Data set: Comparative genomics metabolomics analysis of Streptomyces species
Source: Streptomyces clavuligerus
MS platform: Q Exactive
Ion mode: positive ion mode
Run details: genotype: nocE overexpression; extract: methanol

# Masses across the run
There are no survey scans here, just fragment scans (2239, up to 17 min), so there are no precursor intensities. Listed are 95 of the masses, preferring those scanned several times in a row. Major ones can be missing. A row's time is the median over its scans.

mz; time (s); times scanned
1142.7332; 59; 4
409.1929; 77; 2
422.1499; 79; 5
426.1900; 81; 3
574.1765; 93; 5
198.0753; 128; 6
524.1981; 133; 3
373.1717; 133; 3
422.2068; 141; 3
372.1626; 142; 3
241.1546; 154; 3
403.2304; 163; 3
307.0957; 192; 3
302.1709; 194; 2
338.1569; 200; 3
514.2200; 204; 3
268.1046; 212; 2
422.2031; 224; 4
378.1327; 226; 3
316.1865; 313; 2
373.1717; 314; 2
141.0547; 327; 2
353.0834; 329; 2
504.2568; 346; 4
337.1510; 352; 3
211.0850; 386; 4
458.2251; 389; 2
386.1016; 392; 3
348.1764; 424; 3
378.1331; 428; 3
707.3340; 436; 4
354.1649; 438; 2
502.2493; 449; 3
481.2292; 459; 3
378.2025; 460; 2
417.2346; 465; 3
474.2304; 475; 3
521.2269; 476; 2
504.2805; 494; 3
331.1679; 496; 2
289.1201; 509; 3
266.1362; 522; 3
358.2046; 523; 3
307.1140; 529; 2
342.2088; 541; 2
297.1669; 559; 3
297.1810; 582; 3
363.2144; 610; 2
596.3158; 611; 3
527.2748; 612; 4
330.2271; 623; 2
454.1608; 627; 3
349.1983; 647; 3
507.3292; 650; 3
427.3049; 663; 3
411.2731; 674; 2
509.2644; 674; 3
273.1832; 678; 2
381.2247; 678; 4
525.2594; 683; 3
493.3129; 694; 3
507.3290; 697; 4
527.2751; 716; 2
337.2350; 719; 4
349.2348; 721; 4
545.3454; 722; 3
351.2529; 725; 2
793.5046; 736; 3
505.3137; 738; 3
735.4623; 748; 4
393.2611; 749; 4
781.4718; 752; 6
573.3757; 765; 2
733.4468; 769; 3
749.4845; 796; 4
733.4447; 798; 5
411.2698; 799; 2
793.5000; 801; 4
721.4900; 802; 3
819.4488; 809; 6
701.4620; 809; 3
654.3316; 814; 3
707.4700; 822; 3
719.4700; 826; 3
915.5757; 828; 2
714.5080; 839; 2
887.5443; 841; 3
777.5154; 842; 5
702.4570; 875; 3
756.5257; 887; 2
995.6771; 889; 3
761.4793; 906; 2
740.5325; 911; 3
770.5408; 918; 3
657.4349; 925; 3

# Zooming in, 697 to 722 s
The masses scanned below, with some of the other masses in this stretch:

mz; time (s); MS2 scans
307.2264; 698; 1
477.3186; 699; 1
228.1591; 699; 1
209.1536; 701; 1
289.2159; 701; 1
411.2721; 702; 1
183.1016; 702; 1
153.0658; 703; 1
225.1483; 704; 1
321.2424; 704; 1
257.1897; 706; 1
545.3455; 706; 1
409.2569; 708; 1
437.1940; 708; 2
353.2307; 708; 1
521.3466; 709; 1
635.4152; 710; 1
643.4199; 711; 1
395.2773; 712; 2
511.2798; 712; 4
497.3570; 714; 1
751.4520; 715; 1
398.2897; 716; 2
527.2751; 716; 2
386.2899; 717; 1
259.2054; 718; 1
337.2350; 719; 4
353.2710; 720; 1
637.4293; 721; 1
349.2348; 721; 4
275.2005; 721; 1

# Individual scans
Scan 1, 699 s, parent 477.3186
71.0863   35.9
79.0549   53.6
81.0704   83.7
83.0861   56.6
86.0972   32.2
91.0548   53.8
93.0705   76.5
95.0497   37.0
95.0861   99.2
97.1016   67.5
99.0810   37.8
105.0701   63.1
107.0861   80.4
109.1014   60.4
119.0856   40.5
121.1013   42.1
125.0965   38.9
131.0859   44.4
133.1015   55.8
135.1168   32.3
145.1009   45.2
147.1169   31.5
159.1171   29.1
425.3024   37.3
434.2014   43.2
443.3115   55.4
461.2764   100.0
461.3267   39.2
By mass alone: 159.1171 C12H15+, 147.1169 C11H15+, 145.1009 C11H13+, 135.1168 C10H15+, 133.1015 C10H13+, 131.0859 C10H11+, 125.0965 C8H13O+, 121.1013 C9H13+, 119.0856 C9H11+, 109.1014 C8H13+, 107.0861 C8H11+, 105.0701 C8H9+, 99.0810 C6H11O+, 97.1016 C7H13+, 95.0861 C7H11+, 95.0497 C6H7O+, 93.0705 C7H9+, 91.0548 C7H7+, 83.0861 C6H11+, 81.0704 C6H9+. Possible markers: 91.0548 (benzyl or tropylium).

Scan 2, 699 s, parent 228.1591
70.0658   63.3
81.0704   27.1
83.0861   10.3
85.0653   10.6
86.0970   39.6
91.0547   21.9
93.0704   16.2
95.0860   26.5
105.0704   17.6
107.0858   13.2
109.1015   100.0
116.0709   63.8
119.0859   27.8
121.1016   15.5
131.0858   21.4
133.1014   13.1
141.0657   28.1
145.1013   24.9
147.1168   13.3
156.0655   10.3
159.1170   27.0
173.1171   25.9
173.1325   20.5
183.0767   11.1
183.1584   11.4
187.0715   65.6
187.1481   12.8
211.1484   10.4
Tentative composition C12H22NO3+. Confidence 0.59.
Peak assignments:
- 173.1171 C9H17O3+ (C3H5N lost)
- 156.0655 C7H10NO3+ (C5H12 lost)
- 147.1168 C11H15+
- 145.1013 C11H13+
- 133.1014 C10H13+
- 131.0858 C10H11+
- 121.1016 C9H13+ (C3H9NO3 lost)
- 119.0859 C9H11+
- 116.0709 C5H10NO2+ (C7H12O lost)
- 109.1015 C8H13+ (C4H9NO3 lost)
- 107.0858 C8H11+ (C4H11NO3 lost)
- 105.0704 C8H9+
- 95.0860 C7H11+ (C5H11NO3 lost)
- 93.0704 C7H9+ (C5H13NO3 lost)
- 91.0547 C7H7+
- 86.0970 C5H12N+ (C7H10O3 lost)
- 85.0653 C5H9O+ (C7H13NO2 lost)
- 83.0861 C6H11+ (C6H11NO3 lost)
- 81.0704 C6H9+ (C6H13NO3 lost)
- 70.0658 C4H8N+ (C8H14O3 lost)

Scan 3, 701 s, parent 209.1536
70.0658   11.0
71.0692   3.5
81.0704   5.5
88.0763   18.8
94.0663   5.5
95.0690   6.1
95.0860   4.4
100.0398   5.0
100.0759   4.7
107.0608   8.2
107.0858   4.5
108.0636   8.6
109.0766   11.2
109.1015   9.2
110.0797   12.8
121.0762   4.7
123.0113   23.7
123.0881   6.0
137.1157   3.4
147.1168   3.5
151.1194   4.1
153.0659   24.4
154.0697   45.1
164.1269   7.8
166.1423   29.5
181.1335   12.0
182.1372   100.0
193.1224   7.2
By mass alone: 109.1015 C8H13+, 81.0704 C6H9+.

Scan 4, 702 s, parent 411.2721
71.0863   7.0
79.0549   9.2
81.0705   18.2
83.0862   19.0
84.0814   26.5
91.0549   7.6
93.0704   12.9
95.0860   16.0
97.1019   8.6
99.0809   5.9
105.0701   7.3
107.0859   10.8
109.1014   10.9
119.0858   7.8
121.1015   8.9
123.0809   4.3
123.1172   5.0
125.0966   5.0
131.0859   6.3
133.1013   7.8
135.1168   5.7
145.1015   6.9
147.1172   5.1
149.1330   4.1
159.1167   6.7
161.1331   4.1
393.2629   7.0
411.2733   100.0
Losses from the precursor: H2O to 393.2629. By mass alone: 161.1331 C12H17+, 159.1167 C12H15+, 149.1330 C11H17+, 147.1172 C11H15+, 145.1015 C11H13+, 135.1168 C10H15+, 133.1013 C10H13+, 131.0859 C10H11+, 125.0966 C8H13O+, 123.1172 C9H15+, 123.0809 C8H11O+, 121.1015 C9H13+, 119.0858 C9H11+, 109.1014 C8H13+, 107.0859 C8H11+, 105.0701 C8H9+, 99.0809 C6H11O+, 95.0860 C7H11+, 93.0704 C7H9+.

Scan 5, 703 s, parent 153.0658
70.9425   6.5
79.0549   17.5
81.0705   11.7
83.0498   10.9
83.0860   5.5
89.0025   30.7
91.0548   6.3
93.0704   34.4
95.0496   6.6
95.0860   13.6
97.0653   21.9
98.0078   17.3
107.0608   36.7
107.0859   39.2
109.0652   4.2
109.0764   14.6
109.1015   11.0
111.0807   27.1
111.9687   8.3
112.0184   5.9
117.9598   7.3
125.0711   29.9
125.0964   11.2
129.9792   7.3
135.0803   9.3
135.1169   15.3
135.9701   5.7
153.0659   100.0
Ion C7H9N2O2+, likely [M+H]+ of C7H8N2O2; structure open.

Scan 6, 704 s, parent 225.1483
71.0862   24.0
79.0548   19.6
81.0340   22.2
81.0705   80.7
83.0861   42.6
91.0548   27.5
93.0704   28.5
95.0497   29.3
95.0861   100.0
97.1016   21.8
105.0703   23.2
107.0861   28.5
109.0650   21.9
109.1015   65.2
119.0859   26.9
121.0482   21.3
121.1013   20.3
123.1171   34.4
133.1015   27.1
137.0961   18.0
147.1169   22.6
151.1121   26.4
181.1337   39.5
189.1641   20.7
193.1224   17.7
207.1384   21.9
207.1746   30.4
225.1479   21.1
Ion C13H21O3+, likely [M+H]+ of C13H20O3; structure open. Confidence 0.74.
Peak assignments:
- 225.1479 precursor
- 207.1384 C13H19O2+ (H2O lost)
- 193.1224 C12H17O2+ (CH4O lost)
- 151.1121 C10H15O+ (C3H6O2 lost)
- 147.1169 C11H15+ (C2H6O3 lost)
- 137.0961 C9H13O+ (C4H8O2 lost)
- 133.1015 C10H13+ (C3H8O3 lost)
- 123.1171 C9H15+ (C4H6O3 lost)
- 121.1013 C9H13+ (C4H8O3 lost)
- 119.0859 C9H11+ (C4H10O3 lost)
- 109.1015 C8H13+ (C5H8O3 lost)
- 109.0650 C7H9O+ (C6H12O2 lost)
- 107.0861 C8H11+ (C5H10O3 lost)
- 105.0703 C8H9+ (C5H12O3 lost)
- 97.1016 C7H13+ (C6H8O3 lost)
- 95.0861 C7H11+ (C6H10O3 lost)
- 95.0497 C6H7O+ (C7H14O2 lost)
- 93.0704 C7H9+ (C6H12O3 lost)
- 91.0548 C7H7+ (C6H14O3 lost)
- 83.0861 C6H11+ (C7H10O3 lost)
- 81.0705 C6H9+ (C7H12O3 lost)
- 81.0340 C5H5O+ (C8H16O2 lost)
- 79.0548 C6H7+ (C7H14O3 lost)
- 71.0862 C5H11+ (C8H10O3 lost)

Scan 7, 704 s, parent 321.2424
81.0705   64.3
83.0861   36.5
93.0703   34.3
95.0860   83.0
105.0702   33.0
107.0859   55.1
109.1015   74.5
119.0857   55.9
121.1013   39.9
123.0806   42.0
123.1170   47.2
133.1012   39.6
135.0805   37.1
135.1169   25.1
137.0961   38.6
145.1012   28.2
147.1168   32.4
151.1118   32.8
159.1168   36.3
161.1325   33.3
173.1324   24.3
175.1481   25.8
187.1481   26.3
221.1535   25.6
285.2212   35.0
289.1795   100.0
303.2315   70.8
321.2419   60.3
Composition C20H33O3+; not identified further. Confidence 1.00.
Peak assignments:
- 321.2419 precursor
- 303.2315 C20H31O2+ (H2O lost)
- 285.2212 C20H29O+ (2 H2O lost)
- 221.1535 C14H21O2+ (C6H12O lost)
- 187.1481 C14H19+ (C6H14O3 lost)
- 175.1481 C13H19+ (C7H14O3 lost)
- 173.1324 C13H17+ (C7H16O3 lost)
- 161.1325 C12H17+ (C8H16O3 lost)
- 159.1168 C12H15+ (C8H18O3 lost)
- 151.1118 C10H15O+ (C10H18O2 lost)
- 147.1168 C11H15+ (C9H18O3 lost)
- 145.1012 C11H13+ (C9H20O3 lost)
- 137.0961 C9H13O+ (C11H20O2 lost)
- 135.1169 C10H15+ (C10H18O3 lost)
- 135.0805 C9H11O+ (C11H22O2 lost)
- 133.1012 C10H13+ (C10H20O3 lost)
- 123.1170 C9H15+ (C11H18O3 lost)
- 123.0806 C8H11O+ (C12H22O2 lost)
- 121.1013 C9H13+
- 119.0857 C9H11+
- 109.1015 C8H13+
- 107.0859 C8H11+
- 105.0702 C8H9+
- 95.0860 C7H11+
- 93.0703 C7H9+
- 83.0861 C6H11+
- 81.0705 C6H9+

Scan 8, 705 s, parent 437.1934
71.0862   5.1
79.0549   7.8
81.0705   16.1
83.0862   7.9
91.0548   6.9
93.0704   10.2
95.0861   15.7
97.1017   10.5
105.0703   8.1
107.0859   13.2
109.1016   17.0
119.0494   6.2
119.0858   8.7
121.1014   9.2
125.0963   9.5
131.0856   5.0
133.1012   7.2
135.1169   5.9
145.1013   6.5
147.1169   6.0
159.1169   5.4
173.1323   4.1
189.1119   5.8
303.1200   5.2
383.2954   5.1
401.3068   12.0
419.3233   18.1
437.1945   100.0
By mass alone: 173.1323 C13H17+, 159.1169 C12H15+, 147.1169 C11H15+, 145.1013 C11H13+, 135.1169 C10H15+, 133.1012 C10H13+, 131.0856 C10H11+, 125.0963 C8H13O+, 121.1014 C9H13+, 119.0858 C9H11+, 109.1016 C8H13+, 107.0859 C8H11+, 105.0703 C8H9+, 97.1017 C7H13+, 95.0861 C7H11+, 93.0704 C7H9+, 91.0548 C7H7+, 81.0705 C6H9+. Possible markers: 91.0548 (benzyl or tropylium).

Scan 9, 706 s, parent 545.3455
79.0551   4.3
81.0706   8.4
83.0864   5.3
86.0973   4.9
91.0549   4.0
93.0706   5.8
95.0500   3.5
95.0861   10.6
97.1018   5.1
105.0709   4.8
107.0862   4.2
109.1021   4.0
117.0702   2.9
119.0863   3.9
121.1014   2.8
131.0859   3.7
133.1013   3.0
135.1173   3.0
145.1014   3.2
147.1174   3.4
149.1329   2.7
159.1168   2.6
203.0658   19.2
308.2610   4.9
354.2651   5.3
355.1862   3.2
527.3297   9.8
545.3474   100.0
By mass alone: 159.1168 C12H15+, 149.1329 C11H17+, 147.1174 C11H15+, 145.1014 C11H13+, 135.1173 C10H15+, 133.1013 C10H13+, 131.0859 C10H11+, 121.1014 C9H13+, 117.0702 C9H9+, 107.0862 C8H11+, 97.1018 C7H13+, 95.0861 C7H11+.

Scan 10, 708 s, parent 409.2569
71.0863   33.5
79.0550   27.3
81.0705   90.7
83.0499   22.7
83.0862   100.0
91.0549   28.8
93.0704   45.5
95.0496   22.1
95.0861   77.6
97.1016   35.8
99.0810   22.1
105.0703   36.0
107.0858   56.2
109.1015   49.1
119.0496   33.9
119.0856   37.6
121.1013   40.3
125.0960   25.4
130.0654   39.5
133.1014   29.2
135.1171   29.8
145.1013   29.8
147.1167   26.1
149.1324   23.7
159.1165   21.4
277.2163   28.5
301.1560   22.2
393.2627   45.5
Losses from the precursor: C5H8O4 to 277.2163. By mass alone: 159.1165 C12H15+, 149.1324 C11H17+, 147.1167 C11H15+, 145.1013 C11H13+, 135.1171 C10H15+, 133.1014 C10H13+, 130.0654 C9H8N+, 125.0960 C8H13O+, 121.1013 C9H13+, 119.0856 C9H11+, 109.1015 C8H13+, 107.0858 C8H11+, 105.0703 C8H9+, 99.0810 C6H11O+, 97.1016 C7H13+, 95.0861 C7H11+, 95.0496 C6H7O+, 93.0704 C7H9+, 81.0705 C6H9+. Possible markers: 130.0654 (indole methylene).

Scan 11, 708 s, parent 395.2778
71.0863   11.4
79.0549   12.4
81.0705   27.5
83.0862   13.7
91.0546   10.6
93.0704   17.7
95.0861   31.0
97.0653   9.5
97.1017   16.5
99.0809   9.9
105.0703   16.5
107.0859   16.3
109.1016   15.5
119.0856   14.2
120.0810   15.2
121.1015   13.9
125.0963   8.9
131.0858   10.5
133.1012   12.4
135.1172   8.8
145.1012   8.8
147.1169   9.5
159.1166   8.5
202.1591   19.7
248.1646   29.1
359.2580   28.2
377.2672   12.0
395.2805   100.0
Losses from the precursor: H2O to 377.2672, 2 H2O to 359.2580. By mass alone: 159.1166 C12H15+, 147.1169 C11H15+, 145.1012 C11H13+, 135.1172 C10H15+, 133.1012 C10H13+, 131.0858 C10H11+, 125.0963 C8H13O+, 121.1015 C9H13+, 120.0810 C8H10N+, 119.0856 C9H11+, 109.1016 C8H13+, 107.0859 C8H11+, 105.0703 C8H9+, 99.0809 C6H11O+, 97.1017 C7H13+, 97.0653 C6H9O+, 95.0861 C7H11+, 93.0704 C7H9+, 91.0546 C7H7+, 81.0705 C6H9+. Possible markers: 120.0810 (phenylalanine immonium), 91.0546 (benzyl or tropylium).

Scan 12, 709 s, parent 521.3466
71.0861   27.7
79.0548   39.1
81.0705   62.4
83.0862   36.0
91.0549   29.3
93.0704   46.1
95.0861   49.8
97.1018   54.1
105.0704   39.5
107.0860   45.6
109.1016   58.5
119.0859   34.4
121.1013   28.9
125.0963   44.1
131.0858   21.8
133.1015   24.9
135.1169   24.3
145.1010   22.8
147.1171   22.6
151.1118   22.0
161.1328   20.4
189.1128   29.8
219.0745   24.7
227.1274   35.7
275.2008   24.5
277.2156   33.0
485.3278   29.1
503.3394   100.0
By mass alone: 161.1328 C12H17+, 151.1118 C10H15O+, 147.1171 C11H15+, 145.1010 C11H13+, 135.1169 C10H15+, 133.1015 C10H13+, 131.0858 C10H11+, 125.0963 C8H13O+, 121.1013 C9H13+, 119.0859 C9H11+, 109.1016 C8H13+, 107.0860 C8H11+, 105.0704 C8H9+, 97.1018 C7H13+, 95.0861 C7H11+, 93.0704 C7H9+, 83.0862 C6H11+, 79.0548 C6H7+, 71.0861 C5H11+.

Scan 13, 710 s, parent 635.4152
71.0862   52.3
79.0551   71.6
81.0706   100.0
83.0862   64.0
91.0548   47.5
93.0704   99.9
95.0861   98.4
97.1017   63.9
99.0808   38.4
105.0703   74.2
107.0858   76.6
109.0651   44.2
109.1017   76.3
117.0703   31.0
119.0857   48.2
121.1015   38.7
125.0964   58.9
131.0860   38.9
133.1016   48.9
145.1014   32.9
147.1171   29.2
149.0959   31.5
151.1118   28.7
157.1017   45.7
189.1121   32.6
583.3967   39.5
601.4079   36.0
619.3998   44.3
Tentative composition C36H59O9+. Confidence 0.69.
Peak assignments:
- 189.1121 C9H17O4+
- 157.1017 C12H13+
- 151.1118 C10H15O+
- 149.0959 C10H13O+
- 147.1171 C11H15+
- 145.1014 C11H13+
- 133.1016 C10H13+
- 131.0860 C10H11+
- 125.0964 C8H13O+
- 121.1015 C9H13+
- 119.0857 C9H11+
- 117.0703 C9H9+
- 109.1017 C8H13+
- 109.0651 C7H9O+
- 107.0858 C8H11+
- 105.0703 C8H9+
- 99.0808 C6H11O+
- 97.1017 C7H13+
- 95.0861 C7H11+
- 93.0704 C7H9+
- 91.0548 C7H7+
- 83.0862 C6H11+
- 81.0706 C6H9+
- 79.0551 C6H7+
- 71.0862 C5H11+

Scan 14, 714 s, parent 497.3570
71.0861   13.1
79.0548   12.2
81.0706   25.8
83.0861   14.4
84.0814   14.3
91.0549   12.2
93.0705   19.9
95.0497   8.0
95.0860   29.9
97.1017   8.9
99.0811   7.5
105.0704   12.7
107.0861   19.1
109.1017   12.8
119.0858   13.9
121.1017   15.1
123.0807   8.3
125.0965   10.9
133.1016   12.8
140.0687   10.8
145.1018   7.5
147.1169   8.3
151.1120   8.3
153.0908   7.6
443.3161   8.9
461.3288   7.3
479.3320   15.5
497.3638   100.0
By mass alone: 151.1120 C10H15O+, 147.1169 C11H15+, 145.1018 C11H13+, 133.1016 C10H13+, 125.0965 C8H13O+, 123.0807 C8H11O+, 121.1017 C9H13+, 119.0858 C9H11+, 109.1017 C8H13+, 107.0861 C8H11+, 105.0704 C8H9+, 97.1017 C7H13+, 95.0860 C7H11+, 95.0497 C6H7O+, 93.0705 C7H9+, 91.0549 C7H7+, 84.0814 C5H10N+, 83.0861 C6H11+, 79.0548 C6H7+, 71.0861 C5H11+. Possible markers: 91.0549 (benzyl or tropylium), 84.0814 (lysine or pipecolate immonium).

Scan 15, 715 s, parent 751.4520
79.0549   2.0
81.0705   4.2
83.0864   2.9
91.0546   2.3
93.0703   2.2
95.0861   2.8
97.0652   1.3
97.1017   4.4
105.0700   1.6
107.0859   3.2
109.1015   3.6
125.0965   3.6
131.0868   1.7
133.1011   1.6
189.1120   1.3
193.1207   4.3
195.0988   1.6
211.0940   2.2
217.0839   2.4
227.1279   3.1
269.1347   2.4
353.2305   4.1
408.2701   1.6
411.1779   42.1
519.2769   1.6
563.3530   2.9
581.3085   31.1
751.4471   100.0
By mass alone: 125.0965 C8H13O+, 109.1015 C8H13+, 107.0859 C8H11+, 97.1017 C7H13+, 95.0861 C7H11+, 93.0703 C7H9+, 91.0546 C7H7+.

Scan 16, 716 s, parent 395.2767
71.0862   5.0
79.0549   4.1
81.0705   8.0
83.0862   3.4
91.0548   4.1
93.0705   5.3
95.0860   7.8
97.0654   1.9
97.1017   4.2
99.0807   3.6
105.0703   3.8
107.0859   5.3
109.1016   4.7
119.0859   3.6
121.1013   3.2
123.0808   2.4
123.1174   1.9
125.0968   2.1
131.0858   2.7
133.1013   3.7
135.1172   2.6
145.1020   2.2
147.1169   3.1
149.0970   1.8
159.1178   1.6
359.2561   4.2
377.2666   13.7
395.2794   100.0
Losses from the precursor: H2O to 377.2666, 2 H2O to 359.2561. By mass alone: 147.1169 C11H15+, 135.1172 C10H15+, 133.1013 C10H13+, 131.0858 C10H11+, 123.1174 C9H15+, 123.0808 C8H11O+, 121.1013 C9H13+, 119.0859 C9H11+, 109.1016 C8H13+, 107.0859 C8H11+, 105.0703 C8H9+, 99.0807 C6H11O+, 97.1017 C7H13+, 97.0654 C6H9O+, 95.0860 C7H11+, 93.0705 C7H9+, 91.0548 C7H7+. Possible markers: 91.0548 (benzyl or tropylium).

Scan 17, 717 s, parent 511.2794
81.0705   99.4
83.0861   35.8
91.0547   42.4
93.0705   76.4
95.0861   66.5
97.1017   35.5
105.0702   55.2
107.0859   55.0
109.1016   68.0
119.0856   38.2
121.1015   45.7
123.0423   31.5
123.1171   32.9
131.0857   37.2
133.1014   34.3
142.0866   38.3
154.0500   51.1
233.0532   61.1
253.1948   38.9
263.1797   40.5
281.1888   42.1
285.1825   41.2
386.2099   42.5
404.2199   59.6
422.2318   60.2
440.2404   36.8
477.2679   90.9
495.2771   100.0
Ion C29H39N2O6+, likely [M+H]+ of C29H38N2O6; structure open. This scan alone may not settle the call. Confidence 0.72.
Structure candidates for C29H38N2O6 [M+H]+, most likely first:
- Maltophilin, CCC1CC2CC3C4CC=CC(=O)NCCC(O)C5NC(=O)C(=C(O)C=CC4CC(=O)C3C2C1C)C5=O 28%
- 10-epi-FI-2, CCC1CC2CC3C4CC=CC(=O)NCCCC5NC(=O)C(=C(O)C=CC4CC(=O)C3C2(O)C1C)C5=O 9%
- other 63%
Peak assignments:
- 422.2318 C26H32NO4+ (C3H7NO2 lost)
- 404.2199 C23H32O6+•
- 386.2099 C23H30O5+•
- 263.1797 C20H23+
- 253.1948 C19H25+
- 154.0500 C7H8NO3+
- 142.0866 C7H12NO2+
- 133.1014 C10H13+
- 131.0857 C10H11+
- 123.1171 C9H15+
- 121.1015 C9H13+
- 119.0856 C9H11+
- 109.1016 C8H13+
- 107.0859 C8H11+
- 105.0702 C8H9+
- 97.1017 C7H13+
- 95.0861 C7H11+
- 93.0705 C7H9+
- 91.0547 C7H7+
- 83.0861 C6H11+
- 81.0705 C6H9+

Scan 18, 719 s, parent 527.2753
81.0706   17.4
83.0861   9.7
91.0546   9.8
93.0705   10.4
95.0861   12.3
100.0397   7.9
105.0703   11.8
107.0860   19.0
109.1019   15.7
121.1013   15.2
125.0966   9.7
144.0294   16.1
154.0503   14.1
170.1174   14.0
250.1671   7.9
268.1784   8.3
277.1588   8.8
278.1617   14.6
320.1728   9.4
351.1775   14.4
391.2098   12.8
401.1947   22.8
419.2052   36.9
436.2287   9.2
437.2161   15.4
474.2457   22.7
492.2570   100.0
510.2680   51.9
Tentative composition C29H39N2O7+.

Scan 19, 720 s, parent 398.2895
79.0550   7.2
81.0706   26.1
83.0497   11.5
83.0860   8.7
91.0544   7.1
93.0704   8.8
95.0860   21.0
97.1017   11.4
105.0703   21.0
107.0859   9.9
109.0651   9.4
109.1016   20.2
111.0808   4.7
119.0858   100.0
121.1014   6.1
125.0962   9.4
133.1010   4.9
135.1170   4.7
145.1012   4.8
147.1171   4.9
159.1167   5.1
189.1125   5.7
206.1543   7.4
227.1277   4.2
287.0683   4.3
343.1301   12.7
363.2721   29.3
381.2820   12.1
Tentative composition C22H40NO5+. Confidence 0.90.
Peak assignments:
- 227.1277 C12H19O4+ (C10H21NO lost)
- 206.1543 C13H20NO+ (C9H20O4 lost)
- 189.1125 C9H17O4+
- 159.1167 C12H15+
- 147.1171 C11H15+
- 145.1012 C11H13+
- 135.1170 C10H15+
- 133.1010 C10H13+
- 125.0962 C8H13O+
- 121.1014 C9H13+
- 119.0858 C9H11+
- 111.0808 C7H11O+
- 109.1016 C8H13+
- 109.0651 C7H9O+
- 107.0859 C8H11+
- 105.0703 C8H9+
- 97.1017 C7H13+
- 95.0860 C7H11+
- 93.0704 C7H9+
- 91.0544 C7H7+
- 83.0860 C6H11+
- 83.0497 C5H7O+
- 81.0706 C6H9+
- 79.0550 C6H7+

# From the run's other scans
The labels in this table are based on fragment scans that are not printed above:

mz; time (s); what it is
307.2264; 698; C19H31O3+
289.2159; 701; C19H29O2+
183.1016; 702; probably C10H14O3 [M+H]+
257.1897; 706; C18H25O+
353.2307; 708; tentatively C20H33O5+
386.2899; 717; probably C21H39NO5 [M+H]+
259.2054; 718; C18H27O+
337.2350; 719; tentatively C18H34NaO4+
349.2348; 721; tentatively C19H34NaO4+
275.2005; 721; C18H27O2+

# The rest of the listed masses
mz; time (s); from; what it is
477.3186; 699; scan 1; unknown
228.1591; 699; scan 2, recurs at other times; tentatively C12H22NO3+ (perhaps background, or a peak's tail)
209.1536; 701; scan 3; unknown
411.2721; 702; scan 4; unknown
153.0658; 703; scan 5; probably C7H8N2O2 [M+H]+
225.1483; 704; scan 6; probably C13H20O3 [M+H]+
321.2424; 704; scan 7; C20H33O3+
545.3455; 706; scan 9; unknown
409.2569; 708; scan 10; unknown
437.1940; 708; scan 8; unknown
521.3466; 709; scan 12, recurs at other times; unknown (perhaps background, or a peak's tail)
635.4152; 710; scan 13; tentatively C36H59O9+
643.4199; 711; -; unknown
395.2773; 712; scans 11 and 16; unknown
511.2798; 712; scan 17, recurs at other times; probably C29H38N2O6 [M+H]+ (perhaps background, or a peak's tail)
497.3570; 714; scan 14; unknown
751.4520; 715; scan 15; unknown
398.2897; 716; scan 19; tentatively C22H40NO5+
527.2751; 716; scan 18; tentatively C29H39N2O7+
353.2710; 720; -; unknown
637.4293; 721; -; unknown